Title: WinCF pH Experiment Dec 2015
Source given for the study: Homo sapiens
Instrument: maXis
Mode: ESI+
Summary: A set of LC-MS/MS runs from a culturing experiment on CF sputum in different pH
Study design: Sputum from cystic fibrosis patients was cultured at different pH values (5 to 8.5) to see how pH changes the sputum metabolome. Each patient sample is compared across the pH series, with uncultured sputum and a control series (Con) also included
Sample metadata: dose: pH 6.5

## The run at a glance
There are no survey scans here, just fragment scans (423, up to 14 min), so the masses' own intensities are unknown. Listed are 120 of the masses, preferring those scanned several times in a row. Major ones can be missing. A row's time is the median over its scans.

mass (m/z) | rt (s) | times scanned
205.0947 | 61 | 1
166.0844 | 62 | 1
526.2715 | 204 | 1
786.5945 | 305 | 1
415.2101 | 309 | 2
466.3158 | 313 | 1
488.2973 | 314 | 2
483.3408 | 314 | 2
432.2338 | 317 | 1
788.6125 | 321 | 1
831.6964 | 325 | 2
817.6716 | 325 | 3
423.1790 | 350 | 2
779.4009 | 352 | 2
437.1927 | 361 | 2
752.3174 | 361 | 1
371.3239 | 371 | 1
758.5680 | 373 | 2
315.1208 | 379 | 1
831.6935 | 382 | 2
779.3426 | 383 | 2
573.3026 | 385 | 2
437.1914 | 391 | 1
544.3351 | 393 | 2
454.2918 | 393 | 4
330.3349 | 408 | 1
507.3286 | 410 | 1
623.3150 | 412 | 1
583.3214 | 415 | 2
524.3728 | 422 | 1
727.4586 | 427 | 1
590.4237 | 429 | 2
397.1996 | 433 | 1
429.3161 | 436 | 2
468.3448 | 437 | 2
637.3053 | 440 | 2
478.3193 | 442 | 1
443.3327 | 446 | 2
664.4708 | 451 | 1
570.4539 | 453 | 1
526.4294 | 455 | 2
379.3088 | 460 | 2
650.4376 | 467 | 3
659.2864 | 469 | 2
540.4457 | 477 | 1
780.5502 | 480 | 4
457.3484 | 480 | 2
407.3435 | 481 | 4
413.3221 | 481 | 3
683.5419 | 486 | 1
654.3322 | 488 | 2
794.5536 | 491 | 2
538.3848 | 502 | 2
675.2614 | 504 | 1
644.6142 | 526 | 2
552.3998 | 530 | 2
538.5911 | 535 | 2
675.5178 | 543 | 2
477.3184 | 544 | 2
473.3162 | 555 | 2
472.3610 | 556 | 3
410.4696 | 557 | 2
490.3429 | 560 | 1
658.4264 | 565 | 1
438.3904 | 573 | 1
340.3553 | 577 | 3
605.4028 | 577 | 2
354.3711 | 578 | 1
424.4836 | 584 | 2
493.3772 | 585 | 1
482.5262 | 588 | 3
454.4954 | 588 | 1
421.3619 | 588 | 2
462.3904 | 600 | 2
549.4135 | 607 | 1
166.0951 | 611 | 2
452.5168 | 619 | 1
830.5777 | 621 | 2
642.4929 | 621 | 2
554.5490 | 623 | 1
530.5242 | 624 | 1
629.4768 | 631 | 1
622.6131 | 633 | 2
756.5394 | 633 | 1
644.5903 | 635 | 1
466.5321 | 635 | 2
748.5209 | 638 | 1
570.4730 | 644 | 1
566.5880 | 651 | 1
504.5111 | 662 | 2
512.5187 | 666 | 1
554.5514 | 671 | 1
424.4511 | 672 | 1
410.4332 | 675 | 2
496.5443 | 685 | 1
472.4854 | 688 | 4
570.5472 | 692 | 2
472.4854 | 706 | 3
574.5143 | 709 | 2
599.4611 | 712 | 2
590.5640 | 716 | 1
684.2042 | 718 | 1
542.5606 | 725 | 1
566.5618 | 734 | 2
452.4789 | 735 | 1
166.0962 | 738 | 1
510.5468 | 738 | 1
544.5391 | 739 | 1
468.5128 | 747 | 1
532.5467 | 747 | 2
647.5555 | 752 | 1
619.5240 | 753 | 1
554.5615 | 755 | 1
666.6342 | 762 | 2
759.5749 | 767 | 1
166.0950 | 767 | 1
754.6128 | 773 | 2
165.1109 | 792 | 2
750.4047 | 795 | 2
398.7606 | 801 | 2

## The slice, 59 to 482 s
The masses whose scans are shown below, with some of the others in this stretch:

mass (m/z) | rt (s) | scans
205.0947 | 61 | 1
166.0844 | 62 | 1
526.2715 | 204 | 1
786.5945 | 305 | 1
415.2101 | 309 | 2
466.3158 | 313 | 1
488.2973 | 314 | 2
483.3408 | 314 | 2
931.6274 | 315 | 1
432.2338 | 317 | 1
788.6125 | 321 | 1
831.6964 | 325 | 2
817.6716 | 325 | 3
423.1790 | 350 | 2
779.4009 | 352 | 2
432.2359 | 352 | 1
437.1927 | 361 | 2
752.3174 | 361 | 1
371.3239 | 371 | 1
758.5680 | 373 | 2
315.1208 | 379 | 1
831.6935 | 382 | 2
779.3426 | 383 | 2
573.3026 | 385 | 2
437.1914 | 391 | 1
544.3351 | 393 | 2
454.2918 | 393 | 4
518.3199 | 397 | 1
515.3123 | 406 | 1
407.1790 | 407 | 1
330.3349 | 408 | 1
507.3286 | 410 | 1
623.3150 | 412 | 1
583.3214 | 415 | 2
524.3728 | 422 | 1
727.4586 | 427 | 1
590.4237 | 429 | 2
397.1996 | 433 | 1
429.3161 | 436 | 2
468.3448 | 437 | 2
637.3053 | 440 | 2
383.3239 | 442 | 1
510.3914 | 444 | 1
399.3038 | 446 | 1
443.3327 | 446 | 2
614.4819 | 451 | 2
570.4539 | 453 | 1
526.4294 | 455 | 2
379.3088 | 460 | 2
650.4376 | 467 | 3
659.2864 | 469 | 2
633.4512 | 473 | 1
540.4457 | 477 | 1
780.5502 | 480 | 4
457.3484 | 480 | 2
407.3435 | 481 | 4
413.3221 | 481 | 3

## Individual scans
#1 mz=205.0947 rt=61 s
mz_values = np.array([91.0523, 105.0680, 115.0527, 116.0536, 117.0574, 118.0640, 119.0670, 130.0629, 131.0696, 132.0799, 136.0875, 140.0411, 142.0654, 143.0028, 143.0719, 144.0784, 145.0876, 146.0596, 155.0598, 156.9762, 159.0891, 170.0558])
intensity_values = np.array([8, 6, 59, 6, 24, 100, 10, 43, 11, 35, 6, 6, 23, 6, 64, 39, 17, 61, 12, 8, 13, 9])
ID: Ion C11H13N2O2+, likely [M+H]+ of C11H12N2O2; structure open.
Peak formulas, by exact mass:
- 115.0527 C9H7+ (loss of C2H6N2O2)
- 117.0574 C8H7N+•
- 118.0640 C8H8N+ (loss of C3H5NO2)
- 132.0799 C9H10N+ (loss of C2H3NO2)
- 142.0654 C10H8N+ (loss of CH5NO2)
- 143.0719 C10H9N+•
- 145.0876 C10H11N+•
- 146.0596 C9H8NO+ (loss of C2H5NO)
- 155.0598 C10H7N2+

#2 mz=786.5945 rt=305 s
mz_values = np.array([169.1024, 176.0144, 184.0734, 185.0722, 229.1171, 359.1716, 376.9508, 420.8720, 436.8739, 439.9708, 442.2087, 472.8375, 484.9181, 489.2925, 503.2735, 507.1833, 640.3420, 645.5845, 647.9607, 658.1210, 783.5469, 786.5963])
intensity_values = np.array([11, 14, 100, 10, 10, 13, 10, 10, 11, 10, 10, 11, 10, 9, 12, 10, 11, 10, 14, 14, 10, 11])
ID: PC 36:2, C44H84NO8P, [M+H]+; phosphatidylcholine by its class-specific fragments.
Peak formulas, by exact mass:
- 489.2925 C25H46O7P+
- 503.2735 C25H44O8P+
- 786.5963 C44H85NO8P+ (precursor)

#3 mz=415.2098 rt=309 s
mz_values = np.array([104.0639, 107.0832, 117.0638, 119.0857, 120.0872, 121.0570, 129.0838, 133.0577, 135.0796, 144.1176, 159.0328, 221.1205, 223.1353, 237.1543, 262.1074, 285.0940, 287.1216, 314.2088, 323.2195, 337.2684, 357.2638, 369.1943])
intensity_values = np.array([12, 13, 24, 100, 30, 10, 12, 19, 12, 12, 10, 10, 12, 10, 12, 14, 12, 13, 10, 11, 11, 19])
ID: The ion is C24H31O6+. A better scan would help confirm this. Much of the strong signal is not assigned to this ion.

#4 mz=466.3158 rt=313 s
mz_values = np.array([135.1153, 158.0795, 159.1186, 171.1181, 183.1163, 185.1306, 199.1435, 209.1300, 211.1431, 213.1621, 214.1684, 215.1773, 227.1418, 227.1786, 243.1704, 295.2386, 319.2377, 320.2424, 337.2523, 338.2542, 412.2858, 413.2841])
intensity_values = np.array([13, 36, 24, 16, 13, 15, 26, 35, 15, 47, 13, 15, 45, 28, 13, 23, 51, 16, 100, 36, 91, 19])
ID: [M+H]+ of C26H43NO6, probably glycocholic acid, CC(CCC(=O)NCC(=O)O)C1CCC2C3C(O)CC4CC(O)CCC4(C)C3CC(O)C12C. Class: Steroids and steroid derivatives.
Possible structures for C26H43NO6 [M+H]+ (probability):
- glycocholic acid, CC(CCC(=O)NCC(=O)O)C1CCC2C3C(O)CC4CC(O)CCC4(C)C3CC(O)C12C: 87%
- not listed: 13%
Peak formulas, by exact mass:
- 135.1153 C10H15+
- 158.0795 C7H12NO3+ from *C(C)CCC(=O)NCC(=O)O
- 183.1163 C14H15+
- 185.1306 C14H17+
- 213.1621 C16H21+
- 215.1773 C16H23+
- 227.1418 C16H19O+
- 227.1786 C17H23+
- 337.2523 C24H33O+
- 412.2858 C26H38NO3+ (loss of 3 H2O)

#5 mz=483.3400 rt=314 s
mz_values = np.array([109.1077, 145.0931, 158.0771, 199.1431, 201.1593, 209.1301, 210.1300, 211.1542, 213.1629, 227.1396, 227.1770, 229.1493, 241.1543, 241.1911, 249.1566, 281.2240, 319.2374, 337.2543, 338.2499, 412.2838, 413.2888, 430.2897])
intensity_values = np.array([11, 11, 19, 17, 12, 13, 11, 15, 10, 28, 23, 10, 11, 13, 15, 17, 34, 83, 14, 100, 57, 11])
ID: Comes out with scan 4, and the two masses fit one molecule, C26H43NO6, as [M+H]+ there and [M+NH4]+ here. [M+NH4]+ of C26H43NO6, probably glycocholic acid, CC(CCC(=O)NCC(=O)O)C1CCC2C3C(O)CC4CC(O)CCC4(C)C3CC(O)C12C. Class: Steroids and steroid derivatives.
Possible structures for C26H43NO6 [M+NH4]+ (probability):
- glycocholic acid, CC(CCC(=O)NCC(=O)O)C1CCC2C3C(O)CC4CC(O)CCC4(C)C3CC(O)C12C: 77%
- CC(CCC(=O)NCC(=O)O)C1CCC2C3(O)CCC4CC(O)CCC4(C)C3CC(O)C12C: 5%
- not listed: 18%
Peak formulas, by exact mass:
- 199.1431 C10H19N2O2+
- 201.1593 C10H21N2O2+
- 213.1629 C16H21+
- 227.1396 C11H19N2O3+
- 227.1770 C17H23+
- 241.1543 C12H21N2O3+
- 241.1911 C13H25N2O2+
- 319.2374 C19H31N2O2+ (loss of C7H16O4)
- 412.2838 C26H38NO3+
- 413.2888 C23H41O6+ (loss of C3H6N2)

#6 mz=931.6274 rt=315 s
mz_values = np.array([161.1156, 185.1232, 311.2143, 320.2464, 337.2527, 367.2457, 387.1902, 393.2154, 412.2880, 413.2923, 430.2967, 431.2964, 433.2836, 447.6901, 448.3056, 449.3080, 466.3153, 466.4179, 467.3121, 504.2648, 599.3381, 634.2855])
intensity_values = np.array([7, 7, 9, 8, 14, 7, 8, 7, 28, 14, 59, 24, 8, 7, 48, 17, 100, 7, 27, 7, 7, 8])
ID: Comes out with scan 4, and together they fit one molecule, C26H43NO6, as [M+H]+ there and [2M+H]+ here. That would make the ion C52H87N2O12+.
Peak formulas, by exact mass:
- 161.1156 C8H17O3+
- 311.2143 C13H31N2O6+
- 337.2527 C24H33O+
- 367.2457 C21H35O5+
- 387.1902 C21H27N2O5+
- 393.2154 C24H29N2O3+
- 412.2880 C19H42NO8+
- 430.2967 C29H38N2O+•
- 431.2964 C23H43O7+
- 433.2836 C28H37N2O2+
- 448.3056 C26H42NO5+
- 466.3153 C26H44NO6+
- 504.2648 C38H34N+
- 599.3381 C31H51O11+
- 634.2855 C32H44NO12+

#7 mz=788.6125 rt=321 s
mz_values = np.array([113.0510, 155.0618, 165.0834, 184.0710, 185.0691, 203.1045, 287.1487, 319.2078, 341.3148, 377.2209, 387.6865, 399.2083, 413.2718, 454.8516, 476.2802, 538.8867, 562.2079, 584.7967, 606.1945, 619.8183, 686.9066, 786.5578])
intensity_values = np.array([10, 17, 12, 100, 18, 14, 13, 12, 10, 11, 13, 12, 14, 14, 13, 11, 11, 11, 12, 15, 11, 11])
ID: PC 36:1, C44H86NO8P, [M+H]+; phosphatidylcholine by its class-specific fragments.
Peak formulas, by exact mass:
- 203.1045 C13H15O2+
- 377.2209 C22H34O3P+

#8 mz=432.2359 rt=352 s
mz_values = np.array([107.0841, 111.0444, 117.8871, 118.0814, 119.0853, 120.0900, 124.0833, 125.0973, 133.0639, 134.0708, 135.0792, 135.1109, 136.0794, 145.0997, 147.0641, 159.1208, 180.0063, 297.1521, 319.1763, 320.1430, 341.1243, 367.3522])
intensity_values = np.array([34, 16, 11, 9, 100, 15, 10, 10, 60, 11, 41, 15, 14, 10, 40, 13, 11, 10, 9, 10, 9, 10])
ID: The ion is C24H34NO6+.
Peak formulas, by exact mass:
- 107.0841 C8H11+
- 111.0444 C6H7O2+
- 119.0853 C9H11+
- 133.0639 C9H9O+
- 135.0792 C9H11O+
- 145.0997 C11H13+
- 147.0641 C6H11O4+
- 297.1521 C22H19N+•

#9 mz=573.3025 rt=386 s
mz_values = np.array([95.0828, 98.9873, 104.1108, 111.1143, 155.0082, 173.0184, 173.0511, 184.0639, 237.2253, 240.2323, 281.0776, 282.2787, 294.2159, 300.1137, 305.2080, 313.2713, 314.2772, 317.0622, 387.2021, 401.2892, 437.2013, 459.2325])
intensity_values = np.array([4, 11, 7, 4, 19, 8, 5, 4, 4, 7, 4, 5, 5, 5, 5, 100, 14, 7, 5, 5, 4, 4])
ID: Tentatively the lipid LPI 16:0 (C25H49O12P, [M+H]+).
Peak formulas, by exact mass:
- 281.0776 C10H18O7P+
- 305.2080 C19H29O3+
- 313.2713 C19H37O3+
- 317.0622 C9H18O10P+
- 401.2892 C22H41O6+ (loss of C3H9O6P)
- 459.2325 C19H40O10P+ (loss of C6H10O2)

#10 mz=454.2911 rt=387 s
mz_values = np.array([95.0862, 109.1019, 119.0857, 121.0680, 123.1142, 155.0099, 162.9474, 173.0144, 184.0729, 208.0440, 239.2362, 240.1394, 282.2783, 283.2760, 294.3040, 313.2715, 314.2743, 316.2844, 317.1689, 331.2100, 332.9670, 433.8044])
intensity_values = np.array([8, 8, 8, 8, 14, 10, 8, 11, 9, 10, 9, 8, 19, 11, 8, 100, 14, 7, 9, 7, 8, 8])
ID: The ion is C21H45NO7P+. Class: Glycerophospholipids.
Peak formulas, by exact mass:
- 95.0862 C7H11+
- 109.1019 C8H13+
- 119.0857 C9H11+
- 155.0099 C3H8O5P+
- 239.2362 C16H31O+
- 282.2783 C18H36NO+ (loss of C3H9O6P)
- 313.2715 C19H37O3+ (loss of C2H8NO4P)
- 316.2844 C18H38NO3+ (loss of C3H7O4P)
- 317.1689 C12H30O7P+ (loss of C9H15N)

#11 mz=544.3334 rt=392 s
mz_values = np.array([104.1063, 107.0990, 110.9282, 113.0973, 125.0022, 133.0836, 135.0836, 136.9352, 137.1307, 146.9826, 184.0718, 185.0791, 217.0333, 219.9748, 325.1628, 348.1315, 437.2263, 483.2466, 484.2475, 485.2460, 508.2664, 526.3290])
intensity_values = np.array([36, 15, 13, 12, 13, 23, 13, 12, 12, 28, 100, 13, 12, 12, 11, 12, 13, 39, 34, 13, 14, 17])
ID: Ion formula probably C28H51NO7P+.

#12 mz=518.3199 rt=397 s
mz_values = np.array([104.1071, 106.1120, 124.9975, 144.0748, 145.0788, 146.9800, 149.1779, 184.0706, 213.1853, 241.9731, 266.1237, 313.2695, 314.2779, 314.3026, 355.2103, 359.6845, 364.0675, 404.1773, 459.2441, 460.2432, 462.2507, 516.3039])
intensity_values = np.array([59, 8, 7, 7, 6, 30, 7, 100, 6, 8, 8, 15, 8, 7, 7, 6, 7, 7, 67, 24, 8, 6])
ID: The ion is C24H50NNaO7P+. Class: Glycerophospholipids.
Peak formulas, by exact mass:
- 104.1071 C5H14NO+
- 213.1853 C13H25O2+
- 314.3026 C19H40NO2+
- 404.1773 C16H32NNaO7P+ (loss of C8H18)
- 459.2441 C21H41NaO7P+ (loss of C3H9N)
- 460.2432 C20H40NNaO7P+ (loss of C4H10)

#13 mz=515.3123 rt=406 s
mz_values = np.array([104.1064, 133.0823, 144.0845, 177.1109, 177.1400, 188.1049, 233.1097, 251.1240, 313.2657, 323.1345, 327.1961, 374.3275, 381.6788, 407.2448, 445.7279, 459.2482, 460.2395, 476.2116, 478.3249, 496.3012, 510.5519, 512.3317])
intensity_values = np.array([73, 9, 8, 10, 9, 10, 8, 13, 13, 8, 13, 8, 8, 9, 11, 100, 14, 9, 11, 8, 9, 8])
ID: Low-mass fragments fit 104.1064 C5H14NO+. Formula candidates: C26H47N2O6S+, score 0.14.

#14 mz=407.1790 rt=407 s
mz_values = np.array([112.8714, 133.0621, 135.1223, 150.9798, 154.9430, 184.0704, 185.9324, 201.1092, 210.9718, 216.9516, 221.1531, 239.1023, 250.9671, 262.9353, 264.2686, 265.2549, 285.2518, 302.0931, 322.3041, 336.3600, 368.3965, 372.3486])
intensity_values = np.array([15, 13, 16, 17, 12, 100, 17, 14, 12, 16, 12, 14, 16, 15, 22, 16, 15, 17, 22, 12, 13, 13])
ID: Not annotated.

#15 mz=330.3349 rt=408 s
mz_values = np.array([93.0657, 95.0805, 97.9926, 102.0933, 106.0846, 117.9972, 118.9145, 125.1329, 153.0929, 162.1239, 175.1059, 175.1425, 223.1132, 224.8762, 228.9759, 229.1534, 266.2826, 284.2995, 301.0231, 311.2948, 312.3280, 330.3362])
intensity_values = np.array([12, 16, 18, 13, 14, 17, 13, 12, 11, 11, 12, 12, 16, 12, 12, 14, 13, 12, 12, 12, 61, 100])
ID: The ion is C20H44NO2+. Much of the strong signal is not assigned to this ion.

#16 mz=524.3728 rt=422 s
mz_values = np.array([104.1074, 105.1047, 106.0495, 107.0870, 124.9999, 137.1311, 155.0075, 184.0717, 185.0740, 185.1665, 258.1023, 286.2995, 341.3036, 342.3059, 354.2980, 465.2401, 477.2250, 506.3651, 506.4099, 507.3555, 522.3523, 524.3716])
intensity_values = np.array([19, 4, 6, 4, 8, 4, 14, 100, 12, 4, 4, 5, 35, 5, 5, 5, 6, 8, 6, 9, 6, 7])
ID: The ion is C26H55NO7P+.
Peak formulas, by exact mass:
- 104.1074 C5H14NO+
- 106.0495 C3H8NO3+
- 124.9999 C2H6O4P+
- 341.3036 C21H41O3+ (loss of C5H14NO4P)
- 354.2980 C21H40NO3+
- 524.3716 C26H55NO7P+ (precursor)

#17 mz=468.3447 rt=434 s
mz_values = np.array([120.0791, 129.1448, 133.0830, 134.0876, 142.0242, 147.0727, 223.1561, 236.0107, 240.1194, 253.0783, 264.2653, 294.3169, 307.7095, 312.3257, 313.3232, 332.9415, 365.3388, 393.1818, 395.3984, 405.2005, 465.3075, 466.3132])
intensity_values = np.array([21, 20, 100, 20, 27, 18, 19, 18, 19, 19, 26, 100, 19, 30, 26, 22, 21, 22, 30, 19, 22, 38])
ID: Ion formula probably C30H46NO3+. Much of the strong signal is not assigned to this ion.

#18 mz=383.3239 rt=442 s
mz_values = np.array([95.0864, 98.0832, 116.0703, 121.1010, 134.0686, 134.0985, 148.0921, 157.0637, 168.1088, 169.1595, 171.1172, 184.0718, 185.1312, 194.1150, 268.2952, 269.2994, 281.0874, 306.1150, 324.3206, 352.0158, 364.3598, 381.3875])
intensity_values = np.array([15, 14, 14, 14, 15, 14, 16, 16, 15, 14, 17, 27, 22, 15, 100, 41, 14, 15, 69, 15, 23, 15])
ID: Ion formula probably C22H43N2O3+. A better scan would help confirm this. Much of the strong signal is not assigned to this ion.

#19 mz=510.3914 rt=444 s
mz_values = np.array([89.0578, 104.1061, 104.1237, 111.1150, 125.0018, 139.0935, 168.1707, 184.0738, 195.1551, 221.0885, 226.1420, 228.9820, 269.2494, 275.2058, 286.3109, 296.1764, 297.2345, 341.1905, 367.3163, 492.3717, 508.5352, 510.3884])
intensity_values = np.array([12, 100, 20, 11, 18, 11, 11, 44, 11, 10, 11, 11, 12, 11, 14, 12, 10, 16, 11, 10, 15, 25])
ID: The ion is C26H57NO6P+. A better scan would help confirm this.

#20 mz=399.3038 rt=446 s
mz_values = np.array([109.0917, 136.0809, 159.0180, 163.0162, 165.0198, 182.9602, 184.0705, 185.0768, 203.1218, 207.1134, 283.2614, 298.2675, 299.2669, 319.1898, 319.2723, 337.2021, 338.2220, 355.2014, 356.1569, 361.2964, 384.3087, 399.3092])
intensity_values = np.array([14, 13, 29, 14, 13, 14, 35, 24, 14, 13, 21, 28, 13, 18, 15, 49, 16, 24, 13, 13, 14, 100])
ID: Not annotated.

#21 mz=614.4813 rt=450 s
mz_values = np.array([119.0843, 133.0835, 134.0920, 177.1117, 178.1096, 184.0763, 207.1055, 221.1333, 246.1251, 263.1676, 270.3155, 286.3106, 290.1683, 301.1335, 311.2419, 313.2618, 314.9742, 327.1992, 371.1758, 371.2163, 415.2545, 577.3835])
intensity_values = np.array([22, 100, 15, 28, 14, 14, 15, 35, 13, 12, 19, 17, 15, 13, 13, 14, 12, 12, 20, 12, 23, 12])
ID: Ion formula probably C31H68NO10+.

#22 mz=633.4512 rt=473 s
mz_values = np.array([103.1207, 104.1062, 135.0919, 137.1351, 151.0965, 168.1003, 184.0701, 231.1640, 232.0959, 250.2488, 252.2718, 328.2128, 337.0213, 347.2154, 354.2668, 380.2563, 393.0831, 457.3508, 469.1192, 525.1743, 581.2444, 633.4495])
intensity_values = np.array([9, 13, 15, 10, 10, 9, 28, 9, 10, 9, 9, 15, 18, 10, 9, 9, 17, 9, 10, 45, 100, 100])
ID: Ion formula probably C32H66NaO10+. Another ion of the same compound would help confirm this. Much of the strong signal is not assigned to this ion.

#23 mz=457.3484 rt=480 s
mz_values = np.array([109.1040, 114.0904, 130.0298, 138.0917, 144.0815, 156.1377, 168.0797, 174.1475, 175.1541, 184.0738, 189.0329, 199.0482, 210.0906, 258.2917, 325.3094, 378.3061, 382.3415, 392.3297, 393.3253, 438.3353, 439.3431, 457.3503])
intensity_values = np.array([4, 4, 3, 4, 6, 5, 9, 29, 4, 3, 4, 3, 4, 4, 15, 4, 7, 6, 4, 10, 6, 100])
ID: Losses from the precursor: C5H8O4 to 325.3094. Low-mass fragments fit 138.0917 C8H12NO+.

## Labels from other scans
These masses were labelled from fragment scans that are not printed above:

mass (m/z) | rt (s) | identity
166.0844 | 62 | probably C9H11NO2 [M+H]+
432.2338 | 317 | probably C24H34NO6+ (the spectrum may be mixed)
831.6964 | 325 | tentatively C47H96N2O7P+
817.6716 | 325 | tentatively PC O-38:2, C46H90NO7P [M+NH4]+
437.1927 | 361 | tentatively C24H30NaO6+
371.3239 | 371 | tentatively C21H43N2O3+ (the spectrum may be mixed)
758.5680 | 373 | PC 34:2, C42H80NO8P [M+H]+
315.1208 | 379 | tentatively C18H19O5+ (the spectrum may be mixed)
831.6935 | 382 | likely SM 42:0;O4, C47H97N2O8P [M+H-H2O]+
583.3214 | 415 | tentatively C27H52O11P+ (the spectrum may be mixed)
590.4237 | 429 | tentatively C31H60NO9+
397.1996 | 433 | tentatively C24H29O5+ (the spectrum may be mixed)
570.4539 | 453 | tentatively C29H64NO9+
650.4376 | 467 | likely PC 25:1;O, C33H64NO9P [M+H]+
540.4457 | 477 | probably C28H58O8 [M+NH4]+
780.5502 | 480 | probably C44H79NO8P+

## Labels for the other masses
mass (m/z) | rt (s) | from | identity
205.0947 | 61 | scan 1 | probably C11H12N2O2 [M+H]+
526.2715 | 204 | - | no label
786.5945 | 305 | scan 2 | PC 36:2, C44H84NO8P [M+H]+
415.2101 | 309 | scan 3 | probably C24H31O6+ (the spectrum may be mixed)
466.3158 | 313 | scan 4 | likely glycocholic acid, C26H43NO6 [M+H]+
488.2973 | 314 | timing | probably [M+Na]+ of the molecule that gives 466.3158 (likely glycocholic acid)
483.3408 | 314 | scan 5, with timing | probably [M+NH4]+ of the molecule that gives 466.3158 (likely glycocholic acid)
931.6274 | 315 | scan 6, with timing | probably [2M+H]+ of the molecule that gives 466.3158 (likely glycocholic acid)
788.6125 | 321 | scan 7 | PC 36:1, C44H86NO8P [M+H]+
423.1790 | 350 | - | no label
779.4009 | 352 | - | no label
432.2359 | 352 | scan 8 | C24H34NO6+
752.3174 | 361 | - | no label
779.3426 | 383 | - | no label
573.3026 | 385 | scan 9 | tentatively LPI 16:0, C25H49O12P [M+H]+
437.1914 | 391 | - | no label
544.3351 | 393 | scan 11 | tentatively C28H51NO7P+
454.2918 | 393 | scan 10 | C21H45NO7P+
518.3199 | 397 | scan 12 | C24H50NNaO7P+
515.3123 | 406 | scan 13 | no label
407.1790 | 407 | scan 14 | no label
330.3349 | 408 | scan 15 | probably C20H44NO2+ (the spectrum may be mixed)
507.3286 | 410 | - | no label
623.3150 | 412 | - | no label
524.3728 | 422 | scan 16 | C26H55NO7P+
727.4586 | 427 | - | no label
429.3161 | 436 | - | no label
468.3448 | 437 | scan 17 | tentatively C30H46NO3+ (the spectrum may be mixed)
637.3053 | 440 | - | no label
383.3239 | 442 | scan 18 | tentatively C22H43N2O3+ (the spectrum may be mixed)
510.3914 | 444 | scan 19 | probably C26H57NO6P+
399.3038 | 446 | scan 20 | no label
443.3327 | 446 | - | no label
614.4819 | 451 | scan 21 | tentatively C31H68NO10+
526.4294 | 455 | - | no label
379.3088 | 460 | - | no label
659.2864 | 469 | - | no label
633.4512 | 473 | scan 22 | tentatively C32H66NaO10+ (the spectrum may be mixed), in a PEG-type series, so probably a contaminant
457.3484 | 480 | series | probably an ethoxylated polymer, one of a series with steps of C2H4O
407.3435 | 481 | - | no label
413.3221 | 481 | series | probably an ethoxylated polymer, one of a series with steps of C2H4O

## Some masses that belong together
- At 313 s, 4 masses probably come from one molecule, likely glycocholic acid (C26H43NO6): 466.3158 [M+H]+, 488.2973 [M+Na]+, 483.3408 [M+NH4]+ and 931.6274 [2M+H]+.